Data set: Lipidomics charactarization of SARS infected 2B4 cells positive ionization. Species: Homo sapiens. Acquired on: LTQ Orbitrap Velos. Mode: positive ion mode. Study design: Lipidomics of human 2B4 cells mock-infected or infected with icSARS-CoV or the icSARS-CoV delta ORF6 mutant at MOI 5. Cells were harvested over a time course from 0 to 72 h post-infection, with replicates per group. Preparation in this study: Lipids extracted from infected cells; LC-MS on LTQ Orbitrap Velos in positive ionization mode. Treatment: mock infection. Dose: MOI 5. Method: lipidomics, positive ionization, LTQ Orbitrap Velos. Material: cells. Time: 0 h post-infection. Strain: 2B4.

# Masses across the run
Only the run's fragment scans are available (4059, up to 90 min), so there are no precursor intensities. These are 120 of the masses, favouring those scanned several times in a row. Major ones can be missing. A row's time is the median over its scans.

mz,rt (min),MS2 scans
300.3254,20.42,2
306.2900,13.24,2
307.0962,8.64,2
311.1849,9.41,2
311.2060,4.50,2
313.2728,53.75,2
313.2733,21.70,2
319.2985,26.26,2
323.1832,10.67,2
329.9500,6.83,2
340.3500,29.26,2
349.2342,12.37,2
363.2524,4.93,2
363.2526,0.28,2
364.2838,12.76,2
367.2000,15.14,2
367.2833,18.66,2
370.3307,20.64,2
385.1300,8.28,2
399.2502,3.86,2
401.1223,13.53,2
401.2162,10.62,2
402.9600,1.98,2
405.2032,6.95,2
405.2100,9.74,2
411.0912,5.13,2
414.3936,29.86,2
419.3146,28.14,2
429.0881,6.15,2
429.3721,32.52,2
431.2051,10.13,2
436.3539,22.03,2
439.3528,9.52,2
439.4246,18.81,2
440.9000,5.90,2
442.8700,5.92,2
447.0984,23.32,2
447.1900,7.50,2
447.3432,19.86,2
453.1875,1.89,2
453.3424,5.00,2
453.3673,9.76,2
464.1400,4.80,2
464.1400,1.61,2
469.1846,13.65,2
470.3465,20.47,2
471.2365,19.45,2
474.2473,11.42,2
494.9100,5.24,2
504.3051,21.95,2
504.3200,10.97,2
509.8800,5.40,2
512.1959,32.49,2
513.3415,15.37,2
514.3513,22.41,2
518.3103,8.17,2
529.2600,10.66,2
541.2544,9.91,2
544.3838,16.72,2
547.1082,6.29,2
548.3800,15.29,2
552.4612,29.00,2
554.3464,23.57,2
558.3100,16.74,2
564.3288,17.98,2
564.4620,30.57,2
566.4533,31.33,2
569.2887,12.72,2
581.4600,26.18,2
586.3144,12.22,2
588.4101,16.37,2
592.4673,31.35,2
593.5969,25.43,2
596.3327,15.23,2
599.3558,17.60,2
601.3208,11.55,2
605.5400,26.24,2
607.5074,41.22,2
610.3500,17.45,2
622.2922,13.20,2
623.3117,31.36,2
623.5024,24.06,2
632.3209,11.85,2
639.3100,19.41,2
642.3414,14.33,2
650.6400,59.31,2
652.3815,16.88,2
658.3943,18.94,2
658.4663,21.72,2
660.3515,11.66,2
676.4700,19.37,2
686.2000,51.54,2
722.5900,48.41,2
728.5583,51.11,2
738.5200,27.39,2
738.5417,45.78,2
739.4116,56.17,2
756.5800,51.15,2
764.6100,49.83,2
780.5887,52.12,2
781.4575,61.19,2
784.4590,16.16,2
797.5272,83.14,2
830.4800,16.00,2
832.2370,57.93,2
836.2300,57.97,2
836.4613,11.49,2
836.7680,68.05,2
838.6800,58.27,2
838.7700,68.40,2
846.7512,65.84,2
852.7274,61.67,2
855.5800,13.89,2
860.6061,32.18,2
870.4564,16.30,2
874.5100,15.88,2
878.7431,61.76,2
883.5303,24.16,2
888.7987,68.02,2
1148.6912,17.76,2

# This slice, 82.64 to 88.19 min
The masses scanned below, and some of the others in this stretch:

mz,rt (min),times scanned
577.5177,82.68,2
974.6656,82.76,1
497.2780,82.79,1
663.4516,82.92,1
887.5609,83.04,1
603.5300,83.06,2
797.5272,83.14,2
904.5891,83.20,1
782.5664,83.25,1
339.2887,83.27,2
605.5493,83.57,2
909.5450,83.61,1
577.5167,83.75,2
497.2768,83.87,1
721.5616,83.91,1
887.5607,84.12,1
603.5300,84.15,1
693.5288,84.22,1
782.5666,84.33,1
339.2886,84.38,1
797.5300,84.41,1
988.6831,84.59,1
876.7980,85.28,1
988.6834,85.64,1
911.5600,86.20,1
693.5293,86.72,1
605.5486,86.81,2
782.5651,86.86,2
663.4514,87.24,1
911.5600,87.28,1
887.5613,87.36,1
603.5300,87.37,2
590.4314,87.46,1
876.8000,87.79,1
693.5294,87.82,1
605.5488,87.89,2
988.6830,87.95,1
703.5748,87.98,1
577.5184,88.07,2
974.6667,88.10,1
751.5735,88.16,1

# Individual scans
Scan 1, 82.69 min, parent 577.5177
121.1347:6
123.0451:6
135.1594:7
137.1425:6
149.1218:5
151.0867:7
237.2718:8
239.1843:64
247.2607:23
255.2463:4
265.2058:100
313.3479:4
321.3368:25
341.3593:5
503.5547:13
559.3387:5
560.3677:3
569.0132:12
Composition C37H69O4+; not identified further. A better scan would help confirm this. Much of the strong signal is not assigned to this ion.

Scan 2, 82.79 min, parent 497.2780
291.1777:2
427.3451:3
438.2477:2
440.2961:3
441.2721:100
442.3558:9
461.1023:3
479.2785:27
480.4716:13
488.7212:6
Composition C28H43NaO4P+; not identified further. Another ion of the same compound would help confirm this. Much of the strong signal is not assigned to this ion.

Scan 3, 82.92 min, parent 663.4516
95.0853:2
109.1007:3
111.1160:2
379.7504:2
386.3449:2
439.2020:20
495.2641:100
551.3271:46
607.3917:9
[M+H]+ of C42H63O4P; probably Tris(2,4-di-tert-butylphenyl)phosphate, CC(C)(C)c1ccc(OP(=O)(Oc2ccc(C(C)(C)C)cc2C(C)(C)C)Oc2ccc(C(C)(C)C)cc2C(C)(C)C)c(C(C)(C)C)c1 or a near isomer.
Annotated peaks: 439.2020 = C26H32O4P+; 495.2641 = C30H40O4P+ (C12H24 lost); 551.3271 = C34H48O4P+ (C8H16 lost); 607.3917 = C38H56O4P+ (C4H8 lost)
Candidates for C42H63O4P [M+H]+, with the chance of each: 43% Tris(2,4-di-tert-butylphenyl)phosphate, CC(C)(C)c1ccc(OP(=O)(Oc2ccc(C(C)(C)C)cc2C(C)(C)C)Oc2ccc(C(C)(C)C)cc2C(C)(C)C)c(C(C)(C)C)c1; 4% tris(3,5-ditert-butylphenyl) phosphate, CC(C)(C)c1cc(OP(=O)(Oc2cc(C(C)(C)C)cc(C(C)(C)C)c2)Oc2cc(C(C)(C)C)cc(C(C)(C)C)c2)cc(C(C)(C)C)c1; 53% not listed

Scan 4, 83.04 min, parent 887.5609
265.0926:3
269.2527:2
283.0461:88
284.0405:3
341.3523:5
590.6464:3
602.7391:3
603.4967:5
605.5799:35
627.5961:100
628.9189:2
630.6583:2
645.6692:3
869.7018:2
A weak lead: PI 38:4, C47H83O13P, [M+H]+. A better scan would help confirm this.
Annotated peaks: 603.4967 = C38H67O5+

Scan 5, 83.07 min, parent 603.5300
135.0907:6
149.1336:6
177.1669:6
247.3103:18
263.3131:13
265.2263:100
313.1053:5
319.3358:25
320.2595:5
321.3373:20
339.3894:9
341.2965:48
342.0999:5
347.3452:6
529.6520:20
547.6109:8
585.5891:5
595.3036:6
Composition C39H71O4+; not identified further. A better scan would help confirm this. Much of the strong signal is not assigned to this ion.

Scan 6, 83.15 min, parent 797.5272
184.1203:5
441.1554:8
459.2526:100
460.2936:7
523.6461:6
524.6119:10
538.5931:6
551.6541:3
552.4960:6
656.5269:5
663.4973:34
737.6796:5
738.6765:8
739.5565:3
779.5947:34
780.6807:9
Ion formula probably C42H79NaO10P+. A better scan would help confirm this.

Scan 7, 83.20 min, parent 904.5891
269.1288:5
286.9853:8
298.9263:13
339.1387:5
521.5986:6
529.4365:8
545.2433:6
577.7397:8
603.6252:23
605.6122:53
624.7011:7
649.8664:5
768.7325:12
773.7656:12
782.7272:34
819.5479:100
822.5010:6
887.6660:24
Ion formula probably C47H87NO13P+.

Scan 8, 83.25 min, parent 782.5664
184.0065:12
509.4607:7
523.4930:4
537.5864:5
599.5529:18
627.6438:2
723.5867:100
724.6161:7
Ion formula probably C42H82NNaO8P+. A better scan would help confirm this. Much of the strong signal is not assigned to this ion.

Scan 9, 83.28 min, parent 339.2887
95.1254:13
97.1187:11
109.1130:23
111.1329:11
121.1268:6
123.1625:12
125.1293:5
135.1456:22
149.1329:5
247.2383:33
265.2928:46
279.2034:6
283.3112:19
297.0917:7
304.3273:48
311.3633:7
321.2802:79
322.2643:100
Composition C21H39O3+; not identified further. A better scan would help confirm this. Much of the strong signal is not assigned to this ion.

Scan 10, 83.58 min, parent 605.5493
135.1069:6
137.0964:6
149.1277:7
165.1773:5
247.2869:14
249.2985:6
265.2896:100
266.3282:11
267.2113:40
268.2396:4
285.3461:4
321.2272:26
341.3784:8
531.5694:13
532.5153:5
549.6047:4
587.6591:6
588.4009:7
Ion formula probably C39H73O4+.
Annotated peaks: 137.0964 = C9H13O+; 265.2896 = C19H37+; 267.2113 = C20H27+; 341.3784 = C23H49O+

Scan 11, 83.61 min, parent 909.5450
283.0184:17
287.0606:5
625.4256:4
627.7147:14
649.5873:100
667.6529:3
Ion C47H83NaO13P+, likely [M+Na]+ of C47H83O13P; structure open.
Annotated peaks: 283.0184 = C6H13NaO9P+; 649.5873 = C43H78NaO2+

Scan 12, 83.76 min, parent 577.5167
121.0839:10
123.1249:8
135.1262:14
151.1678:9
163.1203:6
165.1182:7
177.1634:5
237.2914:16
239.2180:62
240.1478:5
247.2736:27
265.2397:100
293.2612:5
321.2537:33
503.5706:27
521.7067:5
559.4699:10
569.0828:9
Composition C37H69O4+; not identified further. A better scan would help confirm this. Much of the strong signal is not assigned to this ion.

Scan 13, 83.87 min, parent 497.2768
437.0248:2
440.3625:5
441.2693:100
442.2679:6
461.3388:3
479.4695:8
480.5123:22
Ion formula probably C28H43NaO4P+. Another ion of the same compound would help confirm this. Much of the strong signal is not assigned to this ion.

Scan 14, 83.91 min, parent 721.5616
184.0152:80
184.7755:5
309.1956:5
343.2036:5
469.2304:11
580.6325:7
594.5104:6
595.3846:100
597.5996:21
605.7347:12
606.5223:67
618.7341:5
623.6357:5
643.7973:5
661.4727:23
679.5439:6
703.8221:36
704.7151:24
Ion formula probably C42H78N2O5P+. A better scan would help confirm this. Much of the strong signal is not assigned to this ion.

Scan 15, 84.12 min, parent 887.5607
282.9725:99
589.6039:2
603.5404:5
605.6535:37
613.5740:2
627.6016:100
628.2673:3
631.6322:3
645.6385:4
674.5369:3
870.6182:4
Ion formula probably C47H84O13P+. A better scan would help confirm this.

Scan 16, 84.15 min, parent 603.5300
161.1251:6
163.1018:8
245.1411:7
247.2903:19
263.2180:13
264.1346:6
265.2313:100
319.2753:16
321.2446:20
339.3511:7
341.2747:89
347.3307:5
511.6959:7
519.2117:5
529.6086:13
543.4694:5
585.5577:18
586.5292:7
Ion formula probably C39H71O4+. A better scan would help confirm this. Much of the strong signal is not assigned to this ion.

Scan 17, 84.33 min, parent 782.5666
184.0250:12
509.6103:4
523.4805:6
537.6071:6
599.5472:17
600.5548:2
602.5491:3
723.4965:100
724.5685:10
A weak lead: PC 36:4, C44H80NO8P, [M+H]+. A better scan would help confirm this.
Annotated peaks: 723.4965 = C41H72O8P+ (C3H9N lost)

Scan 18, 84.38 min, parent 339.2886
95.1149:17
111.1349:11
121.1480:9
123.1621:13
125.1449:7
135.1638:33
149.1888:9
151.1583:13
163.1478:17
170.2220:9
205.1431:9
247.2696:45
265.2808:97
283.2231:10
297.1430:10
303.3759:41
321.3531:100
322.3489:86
Composition C21H39O3+; not identified further. A better scan would help confirm this. Much of the strong signal is not assigned to this ion.

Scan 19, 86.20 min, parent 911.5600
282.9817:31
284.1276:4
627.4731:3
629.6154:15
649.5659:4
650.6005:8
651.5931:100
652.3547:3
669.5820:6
Probably PI 38:3, C47H85O13P, as [M+Na]+. A better scan would help confirm this.
Annotated peaks: 282.9817 = C5H9NaO10P+; 669.5820 = C44H77O4+

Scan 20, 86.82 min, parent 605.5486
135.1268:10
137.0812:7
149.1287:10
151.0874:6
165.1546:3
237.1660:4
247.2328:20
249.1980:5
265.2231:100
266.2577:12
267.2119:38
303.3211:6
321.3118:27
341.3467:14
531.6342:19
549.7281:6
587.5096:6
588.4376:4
Ion formula probably C39H73O4+.

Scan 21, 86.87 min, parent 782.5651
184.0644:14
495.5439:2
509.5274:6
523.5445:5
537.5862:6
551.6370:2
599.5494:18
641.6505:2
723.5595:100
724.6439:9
Ion formula probably C42H82NNaO8P+.

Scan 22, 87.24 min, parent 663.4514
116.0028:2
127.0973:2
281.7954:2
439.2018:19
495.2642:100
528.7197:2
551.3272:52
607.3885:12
[M+H]+ of C42H63O4P; probably Tris(2,4-di-tert-butylphenyl)phosphate, CC(C)(C)c1ccc(OP(=O)(Oc2ccc(C(C)(C)C)cc2C(C)(C)C)Oc2ccc(C(C)(C)C)cc2C(C)(C)C)c(C(C)(C)C)c1 or a near isomer.
Annotated peaks: 439.2018 = C26H32O4P+; 495.2642 = C30H40O4P+ (C12H24 lost); 551.3272 = C34H48O4P+ (C8H16 lost); 607.3885 = C38H56O4P+ (C4H8 lost)
Candidates for C42H63O4P [M+H]+, with the chance of each: 43% Tris(2,4-di-tert-butylphenyl)phosphate, CC(C)(C)c1ccc(OP(=O)(Oc2ccc(C(C)(C)C)cc2C(C)(C)C)Oc2ccc(C(C)(C)C)cc2C(C)(C)C)c(C(C)(C)C)c1; 4% tris(3,5-ditert-butylphenyl) phosphate, CC(C)(C)c1cc(OP(=O)(Oc2cc(C(C)(C)C)cc(C(C)(C)C)c2)Oc2cc(C(C)(C)C)cc(C(C)(C)C)c2)cc(C(C)(C)C)c1; 53% not listed

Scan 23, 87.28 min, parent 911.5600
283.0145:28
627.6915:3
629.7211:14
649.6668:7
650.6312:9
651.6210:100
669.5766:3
Ion formula probably C47H85NaO13P+.

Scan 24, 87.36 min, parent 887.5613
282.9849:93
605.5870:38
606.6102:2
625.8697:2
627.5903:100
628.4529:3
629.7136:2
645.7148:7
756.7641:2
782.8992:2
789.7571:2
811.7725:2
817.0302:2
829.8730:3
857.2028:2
A weak lead: PI 38:4, C47H83O13P, [M+H]+. A better scan would help confirm this.
Annotated peaks: 282.9849 = C7H8O10P+; 605.5870 = C40H77O3+; 627.5903 = C39H79O5+

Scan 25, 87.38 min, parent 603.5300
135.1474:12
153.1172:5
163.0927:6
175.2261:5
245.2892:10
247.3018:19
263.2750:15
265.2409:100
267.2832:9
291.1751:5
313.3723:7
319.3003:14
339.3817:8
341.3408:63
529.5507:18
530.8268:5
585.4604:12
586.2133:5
Ion formula probably C39H71O4+. A better scan would help confirm this.

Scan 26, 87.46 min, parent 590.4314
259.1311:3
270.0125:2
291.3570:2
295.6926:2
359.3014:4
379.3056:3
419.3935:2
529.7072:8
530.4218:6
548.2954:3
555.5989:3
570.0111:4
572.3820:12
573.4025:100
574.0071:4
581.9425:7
Tentative formulas, best first: C33H62NNaO4P+ 0.70; C37H56N3O3+ 0.29. The first would be C33H62NO4P as [M+Na]+.

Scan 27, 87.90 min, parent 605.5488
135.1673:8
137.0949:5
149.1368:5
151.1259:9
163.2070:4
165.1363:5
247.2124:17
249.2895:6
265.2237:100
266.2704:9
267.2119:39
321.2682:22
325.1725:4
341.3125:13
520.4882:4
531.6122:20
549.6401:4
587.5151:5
Composition C39H73O4+; not identified further. A better scan would help confirm this. Much of the strong signal is not assigned to this ion.

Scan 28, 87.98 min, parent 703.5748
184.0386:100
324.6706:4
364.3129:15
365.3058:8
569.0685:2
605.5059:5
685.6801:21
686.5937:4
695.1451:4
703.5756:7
Tentative formulas, best first: C46H75N2O3+ 0.17.

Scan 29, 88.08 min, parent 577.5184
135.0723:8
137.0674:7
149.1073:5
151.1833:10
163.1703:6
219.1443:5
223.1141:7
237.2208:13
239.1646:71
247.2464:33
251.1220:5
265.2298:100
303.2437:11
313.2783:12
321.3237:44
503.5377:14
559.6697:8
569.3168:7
Composition C37H69O4+; not identified further. A better scan would help confirm this.

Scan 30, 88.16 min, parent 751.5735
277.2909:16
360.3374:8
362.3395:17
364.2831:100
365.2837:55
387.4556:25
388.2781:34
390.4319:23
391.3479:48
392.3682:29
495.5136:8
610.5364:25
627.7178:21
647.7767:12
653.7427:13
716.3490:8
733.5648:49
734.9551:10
Losses from the precursor: H2O to 733.5648.

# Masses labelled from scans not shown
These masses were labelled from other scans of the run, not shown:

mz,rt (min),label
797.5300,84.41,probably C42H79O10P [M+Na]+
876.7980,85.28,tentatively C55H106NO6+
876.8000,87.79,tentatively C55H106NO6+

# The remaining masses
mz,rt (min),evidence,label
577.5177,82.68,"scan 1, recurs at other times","probably C37H69O4+ (the spectrum may be mixed) (perhaps background, or a peak's tail)"
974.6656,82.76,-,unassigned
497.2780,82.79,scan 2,probably C28H43NaO4P+ (the spectrum may be mixed)
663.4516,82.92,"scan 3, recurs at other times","likely Tris(2,4-di-tert-butylphenyl)phosphate or an isomer, C42H63O4P [M+H]+, usually a lab contaminant (perhaps background, or a peak's tail)"
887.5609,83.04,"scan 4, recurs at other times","tentatively PI 38:4, C47H83O13P [M+H]+ (perhaps background, or a peak's tail)"
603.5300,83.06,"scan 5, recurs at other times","probably C39H71O4+ (the spectrum may be mixed) (perhaps background, or a peak's tail)"
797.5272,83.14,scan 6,tentatively C42H79NaO10P+
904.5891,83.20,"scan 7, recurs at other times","tentatively C47H87NO13P+ (perhaps background, or a peak's tail)"
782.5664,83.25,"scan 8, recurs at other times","tentatively C42H82NNaO8P+ (the spectrum may be mixed) (perhaps background, or a peak's tail)"
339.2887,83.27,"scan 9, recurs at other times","probably C21H39O3+ (the spectrum may be mixed) (perhaps background, or a peak's tail)"
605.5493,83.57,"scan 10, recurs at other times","tentatively C39H73O4+ (perhaps background, or a peak's tail)"
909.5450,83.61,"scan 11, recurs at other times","probably C47H83O13P [M+Na]+ (perhaps background, or a peak's tail)"
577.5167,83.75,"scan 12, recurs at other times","probably C37H69O4+ (the spectrum may be mixed) (perhaps background, or a peak's tail)"
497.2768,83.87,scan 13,tentatively C28H43NaO4P+ (the spectrum may be mixed)
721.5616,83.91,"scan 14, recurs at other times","tentatively C42H78N2O5P+ (the spectrum may be mixed) (perhaps background, or a peak's tail)"
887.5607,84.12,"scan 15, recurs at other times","tentatively C47H84O13P+ (perhaps background, or a peak's tail)"
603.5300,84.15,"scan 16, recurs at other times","tentatively C39H71O4+ (the spectrum may be mixed) (perhaps background, or a peak's tail)"
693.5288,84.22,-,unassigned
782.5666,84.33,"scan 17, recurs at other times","tentatively PC 36:4, C44H80NO8P [M+H]+ (perhaps background, or a peak's tail)"
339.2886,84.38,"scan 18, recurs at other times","probably C21H39O3+ (the spectrum may be mixed) (perhaps background, or a peak's tail)"
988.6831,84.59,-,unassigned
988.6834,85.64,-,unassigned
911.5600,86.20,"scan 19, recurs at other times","likely PI 38:3, C47H85O13P [M+Na]+ (perhaps background, or a peak's tail)"
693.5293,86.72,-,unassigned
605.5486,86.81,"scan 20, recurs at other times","tentatively C39H73O4+ (perhaps background, or a peak's tail)"
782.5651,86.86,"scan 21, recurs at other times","tentatively C42H82NNaO8P+ (perhaps background, or a peak's tail)"
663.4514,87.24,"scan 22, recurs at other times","likely Tris(2,4-di-tert-butylphenyl)phosphate or an isomer, C42H63O4P [M+H]+, usually a lab contaminant (perhaps background, or a peak's tail)"
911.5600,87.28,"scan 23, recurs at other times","tentatively C47H85NaO13P+ (perhaps background, or a peak's tail)"
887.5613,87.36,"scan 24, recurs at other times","tentatively PI 38:4, C47H83O13P [M+H]+ (perhaps background, or a peak's tail)"
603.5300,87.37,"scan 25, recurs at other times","tentatively C39H71O4+ (perhaps background, or a peak's tail)"
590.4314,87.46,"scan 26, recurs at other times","unassigned (perhaps background, or a peak's tail)"
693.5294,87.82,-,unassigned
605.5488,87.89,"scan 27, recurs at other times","probably C39H73O4+ (the spectrum may be mixed) (perhaps background, or a peak's tail)"
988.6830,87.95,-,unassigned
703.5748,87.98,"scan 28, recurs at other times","unassigned (perhaps background, or a peak's tail)"
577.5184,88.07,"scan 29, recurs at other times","probably C37H69O4+ (perhaps background, or a peak's tail)"
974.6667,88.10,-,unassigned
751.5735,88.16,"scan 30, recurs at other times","unassigned (perhaps background, or a peak's tail)"